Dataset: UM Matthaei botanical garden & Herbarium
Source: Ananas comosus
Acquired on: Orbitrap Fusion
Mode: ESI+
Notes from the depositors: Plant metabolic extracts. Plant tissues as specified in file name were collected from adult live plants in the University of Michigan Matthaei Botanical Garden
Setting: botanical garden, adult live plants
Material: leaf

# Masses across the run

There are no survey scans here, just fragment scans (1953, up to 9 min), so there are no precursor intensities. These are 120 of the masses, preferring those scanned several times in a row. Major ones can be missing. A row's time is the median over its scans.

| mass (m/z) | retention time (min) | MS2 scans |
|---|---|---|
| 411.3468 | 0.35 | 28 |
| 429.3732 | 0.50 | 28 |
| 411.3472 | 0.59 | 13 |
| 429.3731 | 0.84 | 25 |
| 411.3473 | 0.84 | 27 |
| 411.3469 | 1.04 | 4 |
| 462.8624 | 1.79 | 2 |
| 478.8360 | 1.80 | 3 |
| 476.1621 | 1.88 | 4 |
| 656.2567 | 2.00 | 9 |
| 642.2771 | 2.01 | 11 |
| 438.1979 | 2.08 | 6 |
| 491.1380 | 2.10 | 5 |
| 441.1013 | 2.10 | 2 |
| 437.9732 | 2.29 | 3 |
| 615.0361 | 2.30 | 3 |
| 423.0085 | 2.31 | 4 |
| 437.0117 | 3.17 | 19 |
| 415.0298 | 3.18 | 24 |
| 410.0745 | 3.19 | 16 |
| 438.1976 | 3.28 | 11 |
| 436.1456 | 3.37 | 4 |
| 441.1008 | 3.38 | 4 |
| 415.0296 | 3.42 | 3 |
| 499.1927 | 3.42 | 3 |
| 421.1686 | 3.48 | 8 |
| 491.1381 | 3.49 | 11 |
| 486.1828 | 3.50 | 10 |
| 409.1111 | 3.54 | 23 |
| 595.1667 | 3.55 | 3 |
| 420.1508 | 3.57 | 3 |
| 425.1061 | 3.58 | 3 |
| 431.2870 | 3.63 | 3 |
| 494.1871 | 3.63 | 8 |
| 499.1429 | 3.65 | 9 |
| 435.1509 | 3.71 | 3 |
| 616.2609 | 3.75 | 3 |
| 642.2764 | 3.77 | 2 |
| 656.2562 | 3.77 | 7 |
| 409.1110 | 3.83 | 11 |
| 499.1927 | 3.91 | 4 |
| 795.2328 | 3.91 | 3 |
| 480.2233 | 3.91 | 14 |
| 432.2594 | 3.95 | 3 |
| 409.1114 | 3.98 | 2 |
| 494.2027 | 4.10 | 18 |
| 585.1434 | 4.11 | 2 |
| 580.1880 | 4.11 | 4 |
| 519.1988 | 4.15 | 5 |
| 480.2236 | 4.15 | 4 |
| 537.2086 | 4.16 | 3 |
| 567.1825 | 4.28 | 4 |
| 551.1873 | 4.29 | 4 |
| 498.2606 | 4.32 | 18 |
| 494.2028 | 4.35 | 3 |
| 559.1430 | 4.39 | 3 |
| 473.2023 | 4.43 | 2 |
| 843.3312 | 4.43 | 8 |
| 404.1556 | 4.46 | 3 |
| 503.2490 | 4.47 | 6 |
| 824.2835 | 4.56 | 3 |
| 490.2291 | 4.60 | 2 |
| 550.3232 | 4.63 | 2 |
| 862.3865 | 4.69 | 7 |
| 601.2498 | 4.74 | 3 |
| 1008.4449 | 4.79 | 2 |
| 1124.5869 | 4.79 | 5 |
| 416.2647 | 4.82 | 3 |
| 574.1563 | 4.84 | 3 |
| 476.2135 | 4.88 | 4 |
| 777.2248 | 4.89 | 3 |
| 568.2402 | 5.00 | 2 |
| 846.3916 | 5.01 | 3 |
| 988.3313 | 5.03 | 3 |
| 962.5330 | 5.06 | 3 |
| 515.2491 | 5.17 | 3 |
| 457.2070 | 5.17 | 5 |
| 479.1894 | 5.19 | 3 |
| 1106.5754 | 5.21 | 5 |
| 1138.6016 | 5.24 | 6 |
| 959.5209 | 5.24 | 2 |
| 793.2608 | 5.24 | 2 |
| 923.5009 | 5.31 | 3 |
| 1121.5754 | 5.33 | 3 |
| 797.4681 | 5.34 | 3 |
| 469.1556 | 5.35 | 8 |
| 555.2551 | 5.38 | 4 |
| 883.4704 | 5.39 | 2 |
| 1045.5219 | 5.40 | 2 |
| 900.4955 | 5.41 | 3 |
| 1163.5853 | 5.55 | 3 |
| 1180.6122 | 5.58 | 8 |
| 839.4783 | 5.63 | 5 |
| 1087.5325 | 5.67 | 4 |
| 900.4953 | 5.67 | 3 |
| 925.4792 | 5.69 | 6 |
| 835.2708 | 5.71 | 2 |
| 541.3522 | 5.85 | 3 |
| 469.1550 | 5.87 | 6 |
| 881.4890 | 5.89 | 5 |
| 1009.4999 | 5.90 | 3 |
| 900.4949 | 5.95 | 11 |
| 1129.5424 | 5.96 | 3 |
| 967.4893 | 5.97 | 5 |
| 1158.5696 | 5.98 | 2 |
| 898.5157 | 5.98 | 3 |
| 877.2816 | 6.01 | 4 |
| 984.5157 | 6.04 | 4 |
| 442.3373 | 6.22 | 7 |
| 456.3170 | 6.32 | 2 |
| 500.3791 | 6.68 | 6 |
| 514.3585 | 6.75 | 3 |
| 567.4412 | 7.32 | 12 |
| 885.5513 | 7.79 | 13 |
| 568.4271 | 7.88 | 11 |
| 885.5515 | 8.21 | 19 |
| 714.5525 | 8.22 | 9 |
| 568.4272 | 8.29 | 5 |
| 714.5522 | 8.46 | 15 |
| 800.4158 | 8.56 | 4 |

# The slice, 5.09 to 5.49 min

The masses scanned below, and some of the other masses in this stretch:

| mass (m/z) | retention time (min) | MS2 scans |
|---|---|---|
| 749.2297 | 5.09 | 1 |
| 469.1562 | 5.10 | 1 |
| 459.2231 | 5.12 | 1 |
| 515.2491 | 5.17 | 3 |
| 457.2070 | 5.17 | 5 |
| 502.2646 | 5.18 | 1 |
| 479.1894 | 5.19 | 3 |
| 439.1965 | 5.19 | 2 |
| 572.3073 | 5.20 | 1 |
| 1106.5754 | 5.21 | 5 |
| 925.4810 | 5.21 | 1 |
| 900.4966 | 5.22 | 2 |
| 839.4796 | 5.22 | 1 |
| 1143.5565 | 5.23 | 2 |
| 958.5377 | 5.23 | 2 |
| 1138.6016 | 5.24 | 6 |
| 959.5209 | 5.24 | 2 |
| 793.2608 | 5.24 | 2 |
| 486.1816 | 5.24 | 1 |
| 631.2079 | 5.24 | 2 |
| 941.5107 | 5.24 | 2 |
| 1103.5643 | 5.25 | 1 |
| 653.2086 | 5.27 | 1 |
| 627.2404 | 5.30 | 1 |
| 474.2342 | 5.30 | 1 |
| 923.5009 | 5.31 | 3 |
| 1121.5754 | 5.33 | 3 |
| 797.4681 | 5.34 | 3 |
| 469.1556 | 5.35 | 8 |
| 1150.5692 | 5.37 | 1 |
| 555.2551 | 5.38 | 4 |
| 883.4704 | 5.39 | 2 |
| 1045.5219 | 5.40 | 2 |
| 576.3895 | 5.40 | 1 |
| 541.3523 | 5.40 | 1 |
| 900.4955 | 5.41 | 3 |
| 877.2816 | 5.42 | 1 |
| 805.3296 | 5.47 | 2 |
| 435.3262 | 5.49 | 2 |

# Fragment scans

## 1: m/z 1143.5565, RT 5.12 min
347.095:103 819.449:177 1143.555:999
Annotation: Composition C54H88NaO24+; not identified further. Estimated probability 0.99. Likely class: Prenol lipids.
Ranked candidates for C54H88O24 [M+Na]+:
  Helixoside A, CC1(C)CCC2(C(=O)OC3OC(COC4OC(CO)C(O)C(O)C4O)C(O)C(O)C3O)CCC3(C)C(=CCC4C5(C)CCC(OC6OC(CO)C(O)C(O)C6OC6OC(CO)C(O)C(O)C6O)C(C)(CO)C5CCC43C)C2C1, p=0.16
  CC1(C)CCC2(C(=O)O)CCC3(C)C(=CCC4C5(C)CCC(OC6OC(CO)C(O)C(OC7OC(CO)C(O)C(OC8OC(CO)C(O)C(O)C8O)C7O)C6OC6OC(CO)C(O)C(O)C6O)C(C)(CO)C5CCC43C)C2C1, p=0.05
  Araliasaponin VI, CC1(C)CCC2(C(=O)OC3OC(CO)C(O)C(O)C3O)C(O)CC3(C)C(=CCC4C5(C)CCC(OC6OC(CO)C(O)C(OC7OC(CO)C(O)C(O)C7O)C6OC6OC(CO)C(O)C(O)C6O)C(C)(C)C5CCC43C)C2C1, p=0.04
  CC1(C)CCC2(C(=O)O)CCC3(C)C(=CCC4C5(C)CCC(OC6OC(CO)C(O)C(OC7OC(CO)C(O)C(O)C7O)C6OC6OC(CO)C(O)C(O)C6OC6OC(CO)C(O)C(O)C6O)C(C)(CO)C5CCC43C)C2C1, p=0.04
  other, p=0.71
Peaks:
  347.095 = C12H20NaO10+
  819.449 = C42H68NaO14+
  1143.555 = precursor

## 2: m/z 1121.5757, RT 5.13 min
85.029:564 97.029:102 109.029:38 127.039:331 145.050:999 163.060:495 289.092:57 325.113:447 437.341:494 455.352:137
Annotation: Tentatively CC1(C)CCC2(C(=O)O)CCC3(C)C(=CCC4C5(C)CCC(OC6OC(CO)C(O)C(OC7OC(CO)C(O)C(OC8OC(CO)C(O)C(O)C8O)C7O)C6OC6OC(CO)C(O)C(O)C6O)C(C)(CO)C5CCC43C)C2C1 or a related isomer (C54H88O24, [M+H]+). Estimated probability 0.52. Likely class: Prenol lipids.
Peaks:
  85.029 = C4H5O2+
  97.029 = C5H5O2+
  145.050 = C6H9O4+
  163.060 = C6H11O5+
  289.092 = C12H17O8+
  325.113 = C12H21O10+
  437.341 = C30H45O2+
  455.352 = C30H47O3+

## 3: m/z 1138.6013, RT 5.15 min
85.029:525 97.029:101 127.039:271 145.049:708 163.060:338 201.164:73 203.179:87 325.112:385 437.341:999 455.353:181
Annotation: Tentatively CC1(C)CCC2(C(=O)OC3OC(CO)C(O)C(O)C3O)C(O)CC3(C)C(=CCC4C5(C)CCC(OC6OC(CO)C(O)C(OC7OC(CO)C(O)C(OC8OC(CO)C(O)C(O)C8O)C7O)C6O)C(C)(C)C5CCC43C)C2C1 or a related isomer (C54H88O24, [M+NH4]+). Estimated probability 0.52.
Peaks:
  85.029 = C4H5O2+
  97.029 = C5H5O2+
  145.049 = C6H9O4+
  163.060 = C6H11O5+
  201.164 = C15H21+
  203.179 = C15H23+
  325.112 = C12H21O10+
  437.341 = C30H45O2+
  455.353 = C30H47O3+

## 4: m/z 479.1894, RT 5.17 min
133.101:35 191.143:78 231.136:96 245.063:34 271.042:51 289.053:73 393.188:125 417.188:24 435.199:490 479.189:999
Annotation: Best ion formula, uncertain: C22H32NaO10+. Estimated probability 0.51.
Peaks:
  133.101 = C10H13+
  191.143 = C13H19O+
  231.136 = C13H20NaO2+
  245.063 = C8H14NaO7+
  271.042 = C9H12NaO8+
  289.053 = C9H14NaO9+
  393.188 = C19H30NaO7+
  417.188 = C21H30NaO7+
  435.199 = C21H32NaO8+
  479.189 = precursor

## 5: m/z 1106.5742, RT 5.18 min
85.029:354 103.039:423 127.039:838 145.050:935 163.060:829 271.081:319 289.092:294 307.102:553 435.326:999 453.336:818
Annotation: C53H88NO23+; most likely C53H84O23 as [M+NH4]+. No structure assigned. Estimated probability 0.97. Likely class: Prenol lipids.
Peaks:
  85.029 = C4H5O2+
  103.039 = C4H7O3+
  145.050 = C6H9O4+
  163.060 = C6H11O5+
  271.081 = C12H15O7+
  289.092 = C12H17O8+
  307.102 = C12H19O9+
  435.326 = C30H43O2+
  453.336 = C30H45O3+

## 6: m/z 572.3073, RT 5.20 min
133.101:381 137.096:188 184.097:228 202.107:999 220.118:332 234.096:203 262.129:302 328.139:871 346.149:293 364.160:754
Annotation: C28H46NO11+; most likely C28H45NO11 as [M+H]+. No structure assigned. Estimated probability 0.83. Likely class: Fatty Acyls.
Peaks:
  133.101 = C10H13+
  137.096 = C9H13O+
  184.097 = C9H14NO3+
  202.107 = C9H16NO4+
  220.118 = C9H18NO5+
  234.096 = C9H16NO6+
  262.129 = C11H20NO6+
  328.139 = C15H22NO7+
  346.149 = C15H24NO8+
  364.160 = C15H26NO9+

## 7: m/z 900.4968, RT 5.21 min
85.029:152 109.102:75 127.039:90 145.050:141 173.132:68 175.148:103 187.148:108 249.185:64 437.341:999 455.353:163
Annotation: C45H74NO17+; most likely C45H70O17 as [M+NH4]+. No structure assigned. Estimated probability 0.87.
Peaks:
  85.029 = C4H5O2+
  109.102 = C8H13+
  145.050 = C6H9O4+
  173.132 = C13H17+
  175.148 = C13H19+
  187.148 = C14H19+
  249.185 = C16H25O2+
  437.341 = C30H45O2+
  455.353 = C30H47O3+

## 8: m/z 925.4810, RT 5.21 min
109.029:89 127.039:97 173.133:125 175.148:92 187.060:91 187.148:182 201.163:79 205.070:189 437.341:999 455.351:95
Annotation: Best ion formula, uncertain: C47H73O18+. Estimated probability 0.78. Likely class: Prenol lipids.
Peaks:
  109.029 = C6H5O2+
  173.133 = C13H17+
  175.148 = C13H19+
  187.060 = C8H11O5+
  187.148 = C14H19+
  201.163 = C15H21+
  205.070 = C8H13O6+
  437.341 = C30H45O2+
  455.351 = C30H47O3+

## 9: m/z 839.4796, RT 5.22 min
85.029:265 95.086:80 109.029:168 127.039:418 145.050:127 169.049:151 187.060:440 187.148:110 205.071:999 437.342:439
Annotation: Tentatively CC(=O)OCC1OC(OC2CCC3(C)C(CCC4(C)C3CC=C3C5CC(C)(C)CCC5(C(=O)OC5OC(CO)C(O)C(O)C5O)C(O)CC34C)C2(C)C)C(O)C(O)C1O or a related isomer (C44H70O15, [M+H]+). Estimated probability 0.50.
Peaks:
  85.029 = C4H5O2+
  95.086 = C7H11+
  109.029 = C6H5O2+
  145.050 = C6H9O4+
  169.049 = C8H9O4+
  187.060 = C8H11O5+
  187.148 = C14H19+
  205.071 = C8H13O6+
  437.342 = C30H45O2+

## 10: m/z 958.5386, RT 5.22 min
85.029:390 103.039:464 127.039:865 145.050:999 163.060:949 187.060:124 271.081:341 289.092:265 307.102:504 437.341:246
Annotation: C48H80NO18+; most likely C48H76O18 as [M+NH4]+. No structure assigned. Estimated probability 0.97.
Peaks:
  85.029 = C4H5O2+
  103.039 = C4H7O3+
  145.050 = C6H9O4+
  163.060 = C6H11O5+
  187.060 = C8H11O5+
  271.081 = C12H15O7+
  289.092 = C12H17O8+
  307.102 = C12H19O9+
  437.341 = C30H45O2+

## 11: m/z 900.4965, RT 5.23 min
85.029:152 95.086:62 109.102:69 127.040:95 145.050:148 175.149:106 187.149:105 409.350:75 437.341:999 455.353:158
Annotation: C45H74NO17+; most likely C45H70O17 as [M+NH4]+. No structure assigned. Estimated probability 0.87.
Peaks:
  85.029 = C4H5O2+
  95.086 = C7H11+
  109.102 = C8H13+
  145.050 = C6H9O4+
  175.149 = C13H19+
  187.149 = C14H19+
  437.341 = C30H45O2+
  455.353 = C30H47O3+

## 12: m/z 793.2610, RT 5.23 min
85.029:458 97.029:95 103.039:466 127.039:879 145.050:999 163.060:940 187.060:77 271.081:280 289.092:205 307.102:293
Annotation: Best ion formula, uncertain: C30H49O24+. Estimated probability 0.65.
Peaks:
  85.029 = C4H5O2+
  97.029 = C5H5O2+
  103.039 = C4H7O3+
  145.050 = C6H9O4+
  163.060 = C6H11O5+
  187.060 = C8H11O5+
  271.081 = C12H15O7+
  289.092 = C12H17O8+
  307.102 = C12H19O9+

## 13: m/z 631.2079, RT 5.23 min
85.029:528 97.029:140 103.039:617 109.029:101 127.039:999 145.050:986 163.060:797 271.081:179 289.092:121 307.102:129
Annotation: Composition C24H39O19+; not identified further. Estimated probability 0.99.
Peaks:
  85.029 = C4H5O2+
  97.029 = C5H5O2+
  103.039 = C4H7O3+
  109.029 = C6H5O2+
  145.050 = C6H9O4+
  163.060 = C6H11O5+
  271.081 = C12H15O7+
  289.092 = C12H17O8+
  307.102 = C12H19O9+

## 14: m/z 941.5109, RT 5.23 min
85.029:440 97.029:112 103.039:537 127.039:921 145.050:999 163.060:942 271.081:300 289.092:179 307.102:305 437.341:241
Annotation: Comes out with scan 10, and together they fit one molecule, C48H76O18, as [M+NH4]+ there and [M+H]+ here. The ion is then C48H77O18+.
Peaks:
  85.029 = C4H5O2+
  97.029 = C5H5O2+
  103.039 = C4H7O3+
  145.050 = C6H9O4+
  163.060 = C6H11O5+
  271.081 = C12H15O7+
  289.092 = C12H17O8+
  307.102 = C12H19O9+
  437.341 = C30H45O2+

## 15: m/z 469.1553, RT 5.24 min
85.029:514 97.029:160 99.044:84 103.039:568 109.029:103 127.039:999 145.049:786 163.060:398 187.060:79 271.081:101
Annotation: Composition C18H29O14+; not identified further. Estimated probability 0.98.
Peaks:
  85.029 = C4H5O2+
  97.029 = C5H5O2+
  99.044 = C5H7O2+
  103.039 = C4H7O3+
  109.029 = C6H5O2+
  145.049 = C6H9O4+
  163.060 = C6H11O5+
  187.060 = C8H11O5+
  271.081 = C12H15O7+

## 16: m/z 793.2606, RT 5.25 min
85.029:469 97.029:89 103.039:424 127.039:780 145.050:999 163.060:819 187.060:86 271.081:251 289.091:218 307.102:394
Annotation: Best ion formula, uncertain: C30H49O24+. Estimated probability 0.65.
Peaks:
  85.029 = C4H5O2+
  97.029 = C5H5O2+
  103.039 = C4H7O3+
  145.050 = C6H9O4+
  163.060 = C6H11O5+
  187.060 = C8H11O5+
  271.081 = C12H15O7+
  289.091 = C12H17O8+
  307.102 = C12H19O9+

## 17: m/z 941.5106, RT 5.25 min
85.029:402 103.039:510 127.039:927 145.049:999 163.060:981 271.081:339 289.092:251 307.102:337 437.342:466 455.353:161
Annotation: Elutes with scan 10, and the two masses fit one molecule, C48H76O18, as [M+NH4]+ there and [M+H]+ here. So this ion is probably C48H77O18+.
Peaks:
  85.029 = C4H5O2+
  103.039 = C4H7O3+
  145.049 = C6H9O4+
  163.060 = C6H11O5+
  271.081 = C12H15O7+
  289.092 = C12H17O8+
  307.102 = C12H19O9+
  437.342 = C30H45O2+
  455.353 = C30H47O3+

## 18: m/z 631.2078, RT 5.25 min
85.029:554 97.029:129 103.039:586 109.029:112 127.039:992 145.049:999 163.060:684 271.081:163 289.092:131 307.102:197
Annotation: Composition C24H39O19+; not identified further. Estimated probability 0.99.
Peaks:
  85.029 = C4H5O2+
  97.029 = C5H5O2+
  103.039 = C4H7O3+
  109.029 = C6H5O2+
  145.049 = C6H9O4+
  163.060 = C6H11O5+
  271.081 = C12H15O7+
  289.092 = C12H17O8+
  307.102 = C12H19O9+

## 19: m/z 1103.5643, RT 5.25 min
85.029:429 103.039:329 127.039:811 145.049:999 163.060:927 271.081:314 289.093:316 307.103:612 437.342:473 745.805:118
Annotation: C54H87O23+; most likely C54H86O23 as [M+H]+. No structure assigned. Estimated probability 0.83. Likely class: Prenol lipids.
Peaks:
  85.029 = C4H5O2+
  103.039 = C4H7O3+
  145.049 = C6H9O4+
  163.060 = C6H11O5+
  271.081 = C12H15O7+
  289.093 = C12H17O8+
  307.103 = C12H19O9+
  437.342 = C30H45O2+

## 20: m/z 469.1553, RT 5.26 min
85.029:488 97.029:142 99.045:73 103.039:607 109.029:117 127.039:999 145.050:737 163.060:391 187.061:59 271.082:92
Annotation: Composition C18H29O14+; not identified further. Estimated probability 0.98.
Peaks:
  85.029 = C4H5O2+
  97.029 = C5H5O2+
  99.045 = C5H7O2+
  103.039 = C4H7O3+
  109.029 = C6H5O2+
  145.050 = C6H9O4+
  163.060 = C6H11O5+
  187.061 = C8H11O5+
  271.082 = C12H15O7+

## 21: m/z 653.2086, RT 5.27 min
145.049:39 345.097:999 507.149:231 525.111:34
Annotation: C30H37O16+; most likely C30H36O16 as [M+H]+. No structure assigned. Estimated probability 0.75.
Ranked candidates for C30H36O16 [M+H]+:
  Hidrosmin, COc1ccc(-c2cc(=O)c3c(OCCO)cc(OC4OC(COC5OC(C)C(O)C(O)C5O)C(O)C(O)C4O)cc3o2)cc1O, p=0.14
  COc1ccc(-c2cc(=O)c3c(O)cc(OC4OC(COC5OC(C)C(O)C(O)C5O)C(O)C(O)C4O)cc3o2)cc1OCCO, p=0.06
  other, p=0.80
Peaks:
  345.097 = C18H17O7+
  507.149 = C24H27O12+

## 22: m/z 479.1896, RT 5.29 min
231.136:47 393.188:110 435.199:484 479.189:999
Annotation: C22H32NaO10+; most likely C22H32O10 as [M+Na]+. No structure assigned. Estimated probability 0.95.
Ranked candidates for C22H32O10 [M+Na]+:
  CC1=CC(=O)CC(C)(C)C1C=CC(C)OC1OC(COC(=O)CC(=O)O)C(O)C(O)C1O (in silico), p=0.16
  other, p=0.84
Peaks:
  231.136 = C13H20NaO2+
  393.188 = C19H30NaO7+
  435.199 = C21H32NaO8+
  479.189 = precursor

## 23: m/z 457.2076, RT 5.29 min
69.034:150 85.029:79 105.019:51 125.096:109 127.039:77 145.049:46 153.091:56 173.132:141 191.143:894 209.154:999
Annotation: Comes out with scan 22, and the two masses fit one molecule, C22H32O10, as [M+Na]+ there and [M+H]+ here. So this ion is probably C22H33O10+.
Peaks:
  69.034 = C4H5O+
  85.029 = C4H5O2+
  105.019 = C3H5O4+
  125.096 = C8H13O+
  145.049 = C6H9O4+
  153.091 = C9H13O2+
  173.132 = C13H17+
  191.143 = C13H19O+
  209.154 = C13H21O2+

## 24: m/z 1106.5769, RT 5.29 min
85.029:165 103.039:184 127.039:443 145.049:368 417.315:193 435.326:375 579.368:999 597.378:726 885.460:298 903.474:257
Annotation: Best ion formula, uncertain: C53H88NO23+. Estimated probability 0.81.
Peaks:
  85.029 = C4H5O2+
  103.039 = C4H7O3+
  145.049 = C6H9O4+
  417.315 = C30H41O+
  435.326 = C30H43O2+
  885.460 = C40H71NO20+•

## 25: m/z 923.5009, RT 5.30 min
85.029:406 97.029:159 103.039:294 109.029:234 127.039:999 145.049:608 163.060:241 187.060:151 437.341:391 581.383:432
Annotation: Appears at about the same time as scan 10, and together they fit one molecule, C48H76O18, as [M+NH4]+ there and [M+H-H2O]+ here. The ion is then C48H75O17+.
Peaks:
  85.029 = C4H5O2+
  97.029 = C5H5O2+
  103.039 = C4H7O3+
  109.029 = C6H5O2+
  145.049 = C6H9O4+
  163.060 = C6H11O5+
  187.060 = C8H11O5+
  437.341 = C30H45O2+
  581.383 = C36H53O6+

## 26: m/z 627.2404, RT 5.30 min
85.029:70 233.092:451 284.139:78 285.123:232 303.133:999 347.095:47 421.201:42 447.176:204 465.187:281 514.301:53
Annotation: Precursor loses C6H10O5 to 465.187, C6H12O6 to 447.176, C12H20O10 to 303.133. Fragments with one fitting formula: 85.029 C4H5O2+. No formula scored well. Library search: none.

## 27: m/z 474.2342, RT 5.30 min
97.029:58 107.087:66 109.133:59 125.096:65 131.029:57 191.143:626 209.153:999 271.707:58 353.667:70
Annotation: C22H36NO10+; most likely C22H32O10 as [M+NH4]+. No structure assigned. Estimated probability 0.89. Likely class: Fatty Acyls. This scan alone may not settle the call.
Ranked candidates for C22H32O10 [M+NH4]+:
  CC1=CC(=O)CC(C)(C)C1C=CC(C)OC1OC(COC(=O)CC(=O)O)C(O)C(O)C1O (in silico), p=0.14
  other, p=0.86
Peaks:
  97.029 = C5H5O2+
  107.087 = C8H11+
  125.096 = C8H13O+
  191.143 = C13H19O+
  209.153 = C13H21O2+

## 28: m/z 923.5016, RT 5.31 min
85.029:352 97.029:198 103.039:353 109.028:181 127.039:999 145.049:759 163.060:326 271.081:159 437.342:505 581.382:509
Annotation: Comes out with scan 10, and together they fit one molecule, C48H76O18, as [M+NH4]+ there and [M+H-H2O]+ here. The ion is then C48H75O17+.
Peaks:
  85.029 = C4H5O2+
  97.029 = C5H5O2+
  103.039 = C4H7O3+
  109.028 = C6H5O2+
  145.049 = C6H9O4+
  163.060 = C6H11O5+
  271.081 = C12H15O7+
  437.342 = C30H45O2+
  581.382 = C36H53O6+

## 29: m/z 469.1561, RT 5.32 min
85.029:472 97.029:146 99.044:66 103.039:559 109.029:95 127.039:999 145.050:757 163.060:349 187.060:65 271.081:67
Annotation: Composition C18H29O14+; not identified further. Estimated probability 0.98.
Peaks:
  85.029 = C4H5O2+
  97.029 = C5H5O2+
  99.044 = C5H7O2+
  103.039 = C4H7O3+
  109.029 = C6H5O2+
  145.050 = C6H9O4+
  163.060 = C6H11O5+
  187.060 = C8H11O5+
  271.081 = C12H15O7+

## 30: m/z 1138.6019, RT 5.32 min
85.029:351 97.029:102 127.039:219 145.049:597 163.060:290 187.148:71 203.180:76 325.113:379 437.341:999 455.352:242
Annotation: C54H92NO24+; most likely C54H88O24 as [M+NH4]+. No structure assigned. Estimated probability 0.96. Likely class: Prenol lipids.
Peaks:
  85.029 = C4H5O2+
  97.029 = C5H5O2+
  145.049 = C6H9O4+
  163.060 = C6H11O5+
  187.148 = C14H19+
  203.180 = C15H23+
  325.113 = C12H21O10+
  437.341 = C30H45O2+
  455.352 = C30H47O3+

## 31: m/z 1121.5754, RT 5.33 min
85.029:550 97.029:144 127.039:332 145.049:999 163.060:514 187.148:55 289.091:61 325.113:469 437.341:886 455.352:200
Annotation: Tentatively CC1(C)CCC2(C(=O)O)CCC3(C)C(=CCC4C5(C)CCC(OC6OC(CO)C(O)C(OC7OC(CO)C(O)C(OC8OC(CO)C(O)C(O)C8O)C7O)C6OC6OC(CO)C(O)C(O)C6O)C(C)(CO)C5CCC43C)C2C1 or a related isomer (C54H88O24, [M+H]+). Estimated probability 0.52. Likely class: Prenol lipids.
Peaks:
  85.029 = C4H5O2+
  97.029 = C5H5O2+
  145.049 = C6H9O4+
  163.060 = C6H11O5+
  187.148 = C14H19+
  289.091 = C12H17O8+
  325.113 = C12H21O10+
  437.341 = C30H45O2+
  455.352 = C30H47O3+

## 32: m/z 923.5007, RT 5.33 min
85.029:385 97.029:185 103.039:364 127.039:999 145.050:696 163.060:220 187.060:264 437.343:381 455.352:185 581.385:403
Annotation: Appears at about the same time as scan 10, and the two masses fit one molecule, C48H76O18, as [M+NH4]+ there and [M+H-H2O]+ here. The ion is then C48H75O17+.
Peaks:
  85.029 = C4H5O2+
  97.029 = C5H5O2+
  103.039 = C4H7O3+
  145.050 = C6H9O4+
  163.060 = C6H11O5+
  187.060 = C8H11O5+
  437.343 = C30H45O2+
  455.352 = C30H47O3+
  581.385 = C36H53O6+

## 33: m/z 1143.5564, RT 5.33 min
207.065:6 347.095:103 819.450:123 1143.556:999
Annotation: Elutes with scan 3, and together they fit one molecule, C54H88O24, as [M+NH4]+ there and [M+Na]+ here. So this ion is probably C54H88NaO24+.
Ranked candidates for C54H88O24 [M+Na]+:
  Helixoside A, CC1(C)CCC2(C(=O)OC3OC(COC4OC(CO)C(O)C(O)C4O)C(O)C(O)C3O)CCC3(C)C(=CCC4C5(C)CCC(OC6OC(CO)C(O)C(O)C6OC6OC(CO)C(O)C(O)C6O)C(C)(CO)C5CCC43C)C2C1, p=0.16
  CC1(C)CCC2(C(=O)O)CCC3(C)C(=CCC4C5(C)CCC(OC6OC(CO)C(O)C(OC7OC(CO)C(O)C(OC8OC(CO)C(O)C(O)C8O)C7O)C6OC6OC(CO)C(O)C(O)C6O)C(C)(CO)C5CCC43C)C2C1, p=0.05
  Araliasaponin VI, CC1(C)CCC2(C(=O)OC3OC(CO)C(O)C(O)C3O)C(O)CC3(C)C(=CCC4C5(C)CCC(OC6OC(CO)C(O)C(OC7OC(CO)C(O)C(O)C7O)C6OC6OC(CO)C(O)C(O)C6O)C(C)(C)C5CCC43C)C2C1, p=0.04
  CC1(C)CCC2(C(=O)O)CCC3(C)C(=CCC4C5(C)CCC(OC6OC(CO)C(O)C(OC7OC(CO)C(O)C(O)C7O)C6OC6OC(CO)C(O)C(O)C6OC6OC(CO)C(O)C(O)C6O)C(C)(CO)C5CCC43C)C2C1, p=0.04
  other, p=0.71
Peaks:
  207.065 = C11H11O4+
  347.095 = C12H20NaO10+
  819.450 = C42H68NaO14+
  1143.556 = precursor

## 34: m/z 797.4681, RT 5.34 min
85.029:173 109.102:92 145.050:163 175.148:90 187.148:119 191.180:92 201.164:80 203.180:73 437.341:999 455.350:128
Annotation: C42H69O14+; most likely C42H68O14 as [M+H]+. No structure assigned. Estimated probability 0.94.
Peaks:
  85.029 = C4H5O2+
  109.102 = C8H13+
  145.050 = C6H9O4+
  175.148 = C13H19+
  187.148 = C14H19+
  191.180 = C14H23+
  201.164 = C15H21+
  203.180 = C15H23+
  437.341 = C30H45O2+
  455.350 = C30H47O3+

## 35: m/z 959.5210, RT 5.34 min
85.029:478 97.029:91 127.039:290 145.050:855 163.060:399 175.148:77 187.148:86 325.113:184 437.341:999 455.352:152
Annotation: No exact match. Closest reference: Mogroside III-A1, CC(CCC(OC1OC(COC2OC(CO)C(O)C(O)C2O)C(O)C(O)C1OC1OC(CO)C(O)C(O)C1O)C(C)(C)O)C1CCC2(C)C3CC=C4C(CCC(O)C4(C)C)C3(C)C(O)CC12C ([M+H]+ 963.5523), shifted by -4.0313 (-H4). Likely C48H78O19, observed as [M+H]+. Likely change: four fewer hydrogens (two more double bonds or rings). Treat the relationship as a lead only.
Peaks:
  85.029 = C4H5O2+
  97.029 = C5H5O2+
  145.050 = C6H9O4+
  163.060 = C6H11O5+
  175.148 = C13H19+
  187.148 = C14H19+
  325.113 = C12H21O10+
  437.341 = C30H45O2+
  455.352 = C30H47O3+

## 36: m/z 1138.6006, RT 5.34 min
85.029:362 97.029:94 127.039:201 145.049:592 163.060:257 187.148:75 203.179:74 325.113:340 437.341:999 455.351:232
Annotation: C54H92NO24+; most likely C54H88O24 as [M+NH4]+. No structure assigned. Estimated probability 0.96. Likely class: Prenol lipids.
Peaks:
  85.029 = C4H5O2+
  97.029 = C5H5O2+
  145.049 = C6H9O4+
  163.060 = C6H11O5+
  187.148 = C14H19+
  203.179 = C15H23+
  325.113 = C12H21O10+
  437.341 = C30H45O2+
  455.351 = C30H47O3+

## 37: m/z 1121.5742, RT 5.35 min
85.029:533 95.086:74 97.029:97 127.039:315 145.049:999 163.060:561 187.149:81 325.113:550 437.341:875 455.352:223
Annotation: Tentatively CC1(C)CCC2(C(=O)O)CCC3(C)C(=CCC4C5(C)CCC(OC6OC(CO)C(O)C(OC7OC(CO)C(O)C(OC8OC(CO)C(O)C(O)C8O)C7O)C6OC6OC(CO)C(O)C(O)C6O)C(C)(CO)C5CCC43C)C2C1 or a related isomer (C54H88O24, [M+H]+). Estimated probability 0.52.
Peaks:
  85.029 = C4H5O2+
  95.086 = C7H11+
  97.029 = C5H5O2+
  145.049 = C6H9O4+
  163.060 = C6H11O5+
  187.149 = C14H19+
  325.113 = C12H21O10+
  437.341 = C30H45O2+
  455.352 = C30H47O3+

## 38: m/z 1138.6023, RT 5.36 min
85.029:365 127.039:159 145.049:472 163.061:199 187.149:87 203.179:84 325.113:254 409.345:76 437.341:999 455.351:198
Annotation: C54H92NO24+; most likely C54H88O24 as [M+NH4]+. No structure assigned. Estimated probability 0.93. Likely class: Prenol lipids.
Peaks:
  85.029 = C4H5O2+
  145.049 = C6H9O4+
  163.061 = C6H11O5+
  187.149 = C14H19+
  203.179 = C15H23+
  325.113 = C12H21O10+
  409.345 = C29H45O+
  437.341 = C30H45O2+
  455.351 = C30H47O3+

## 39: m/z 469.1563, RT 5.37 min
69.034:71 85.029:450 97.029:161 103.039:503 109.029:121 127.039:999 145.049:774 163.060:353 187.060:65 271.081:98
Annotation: Composition C18H29O14+; not identified further. Estimated probability 0.98.
Peaks:
  69.034 = C4H5O+
  85.029 = C4H5O2+
  97.029 = C5H5O2+
  103.039 = C4H7O3+
  109.029 = C6H5O2+
  145.049 = C6H9O4+
  163.060 = C6H11O5+
  187.060 = C8H11O5+
  271.081 = C12H15O7+

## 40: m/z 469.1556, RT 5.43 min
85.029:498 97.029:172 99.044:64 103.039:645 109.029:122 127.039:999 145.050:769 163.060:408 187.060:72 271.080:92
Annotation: Composition C18H29O14+; not identified further. Estimated probability 0.98.
Peaks:
  85.029 = C4H5O2+
  97.029 = C5H5O2+
  99.044 = C5H7O2+
  103.039 = C4H7O3+
  109.029 = C6H5O2+
  145.050 = C6H9O4+
  163.060 = C6H11O5+
  187.060 = C8H11O5+

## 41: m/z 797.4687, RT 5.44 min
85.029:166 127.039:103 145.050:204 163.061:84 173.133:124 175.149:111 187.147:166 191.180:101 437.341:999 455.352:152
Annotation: C42H69O14+; most likely C42H68O14 as [M+H]+. No structure assigned. Estimated probability 0.93.
Peaks:
  85.029 = C4H5O2+
  145.050 = C6H9O4+
  163.061 = C6H11O5+
  173.133 = C13H17+
  175.149 = C13H19+
  191.180 = C14H23+
  437.341 = C30H45O2+
  455.352 = C30H47O3+

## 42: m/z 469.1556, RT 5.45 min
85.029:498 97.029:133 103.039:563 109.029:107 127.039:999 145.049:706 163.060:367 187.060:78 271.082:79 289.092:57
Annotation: Composition C18H29O14+; not identified further. Estimated probability 0.98.
Peaks:
  85.029 = C4H5O2+
  97.029 = C5H5O2+
  103.039 = C4H7O3+
  109.029 = C6H5O2+
  145.049 = C6H9O4+
  163.060 = C6H11O5+
  187.060 = C8H11O5+
  271.082 = C12H15O7+
  289.092 = C12H17O8+

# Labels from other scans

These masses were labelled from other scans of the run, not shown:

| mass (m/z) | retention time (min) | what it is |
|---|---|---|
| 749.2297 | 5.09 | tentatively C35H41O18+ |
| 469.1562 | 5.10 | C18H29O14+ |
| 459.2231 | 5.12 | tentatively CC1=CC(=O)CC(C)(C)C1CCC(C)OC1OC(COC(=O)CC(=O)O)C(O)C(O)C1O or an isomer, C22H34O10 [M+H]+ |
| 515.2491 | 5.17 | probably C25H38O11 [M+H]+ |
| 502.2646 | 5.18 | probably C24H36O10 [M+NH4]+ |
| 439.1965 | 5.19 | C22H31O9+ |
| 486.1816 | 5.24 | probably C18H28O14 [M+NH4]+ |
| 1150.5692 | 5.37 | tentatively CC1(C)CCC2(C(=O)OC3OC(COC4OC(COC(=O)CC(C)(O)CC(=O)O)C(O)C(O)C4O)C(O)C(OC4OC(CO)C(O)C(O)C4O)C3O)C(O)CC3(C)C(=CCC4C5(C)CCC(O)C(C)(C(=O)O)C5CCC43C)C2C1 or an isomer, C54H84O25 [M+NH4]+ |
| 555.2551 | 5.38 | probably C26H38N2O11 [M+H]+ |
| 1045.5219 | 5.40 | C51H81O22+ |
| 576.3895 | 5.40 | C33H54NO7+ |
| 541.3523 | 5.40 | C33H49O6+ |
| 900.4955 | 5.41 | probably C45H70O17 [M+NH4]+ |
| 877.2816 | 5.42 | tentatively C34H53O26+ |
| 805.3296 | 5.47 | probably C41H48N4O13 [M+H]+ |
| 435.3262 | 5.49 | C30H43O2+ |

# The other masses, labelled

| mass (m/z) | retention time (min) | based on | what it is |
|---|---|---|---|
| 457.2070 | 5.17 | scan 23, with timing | probably [M+H]+ of the molecule that gives 479.1894 (C22H32O10) |
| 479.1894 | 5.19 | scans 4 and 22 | probably C22H32O10 [M+Na]+ |
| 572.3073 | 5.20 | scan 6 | probably C28H45NO11 [M+H]+ |
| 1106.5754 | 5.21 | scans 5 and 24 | probably C53H84O23 [M+NH4]+ |
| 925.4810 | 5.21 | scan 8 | tentatively C47H73O18+ |
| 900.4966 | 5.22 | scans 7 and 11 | probably C45H70O17 [M+NH4]+ |
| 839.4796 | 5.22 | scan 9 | tentatively CC(=O)OCC1OC(OC2CCC3(C)C(CCC4(C)C3CC=C3C5CC(C)(C)CCC5(C(=O)OC5OC(CO)C(O)C(O)C5O)C(O)CC34C)C2(C)C)C(O)C(O)C1O or an isomer, C44H70O15 [M+H]+ |
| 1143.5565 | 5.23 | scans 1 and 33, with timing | probably [M+Na]+ of the molecule that gives 1138.6016 (C54H88O24) |
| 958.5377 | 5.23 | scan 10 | probably C48H76O18 [M+NH4]+ |
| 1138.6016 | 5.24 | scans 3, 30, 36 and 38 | tentatively CC1(C)CCC2(C(=O)OC3OC(CO)C(O)C(O)C3O)C(O)CC3(C)C(=CCC4C5(C)CCC(OC6OC(CO)C(O)C(OC7OC(CO)C(O)C(OC8OC(CO)C(O)C(O)C8O)C7O)C6O)C(C)(C)C5CCC43C)C2C1 or an isomer, C54H88O24 [M+NH4]+ |
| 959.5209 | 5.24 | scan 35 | probably C48H78O19 [M+H]+ |
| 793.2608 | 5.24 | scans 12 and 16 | tentatively C30H49O24+ |
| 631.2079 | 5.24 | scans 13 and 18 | C24H39O19+ |
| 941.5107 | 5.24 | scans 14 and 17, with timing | probably [M+H]+ of the molecule that gives 958.5377 (C48H76O18) |
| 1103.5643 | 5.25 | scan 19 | probably C54H86O23 [M+H]+ |
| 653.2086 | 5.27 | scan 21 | probably C30H36O16 [M+H]+ |
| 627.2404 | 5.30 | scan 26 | no label |
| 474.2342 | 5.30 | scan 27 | probably C22H32O10 [M+NH4]+ |
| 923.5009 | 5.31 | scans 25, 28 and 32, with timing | probably [M+H-H2O]+ of the molecule that gives 958.5377 (C48H76O18) |
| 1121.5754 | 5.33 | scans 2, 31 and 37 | tentatively CC1(C)CCC2(C(=O)O)CCC3(C)C(=CCC4C5(C)CCC(OC6OC(CO)C(O)C(OC7OC(CO)C(O)C(OC8OC(CO)C(O)C(O)C8O)C7O)C6OC6OC(CO)C(O)C(O)C6O)C(C)(CO)C5CCC43C)C2C1 or an isomer, C54H88O24 [M+H]+ |
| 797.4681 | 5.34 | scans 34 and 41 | probably C42H68O14 [M+H]+ |
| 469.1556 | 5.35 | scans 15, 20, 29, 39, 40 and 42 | C18H29O14+ |
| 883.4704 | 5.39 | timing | probably [M+H]+ of the molecule that gives 900.4955 (C45H70O17) |

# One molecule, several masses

- At 5.19 min, 2 masses probably come from one molecule, C22H32O10: 479.1894 [M+Na]+ and 457.2070 [M+H]+.
- At 5.23 min, 3 masses probably come from one molecule, C48H76O18: 958.5377 [M+NH4]+, 941.5107 [M+H]+ and 923.5009 [M+H-H2O]+.
- At 5.24 min, 2 masses probably come from one molecule, tentatively CC1(C)CCC2(C(=O)OC3OC(CO)C(O)C(O)C3O)C(O)CC3(C)C(=CCC4C5(C)CCC(OC6OC(CO)C(O)C(OC7OC(CO)C(O)C(OC8OC(CO)C(O)C(O)C8O)C7O)C6O)C(C)(C)C5CCC43C)C2C1 or an isomer (C54H88O24): 1138.6016 [M+NH4]+ and 1143.5565 [M+Na]+.
- At 5.41 min, 2 masses probably come from one molecule, C45H70O17: 900.4955 [M+NH4]+ and 883.4704 [M+H]+.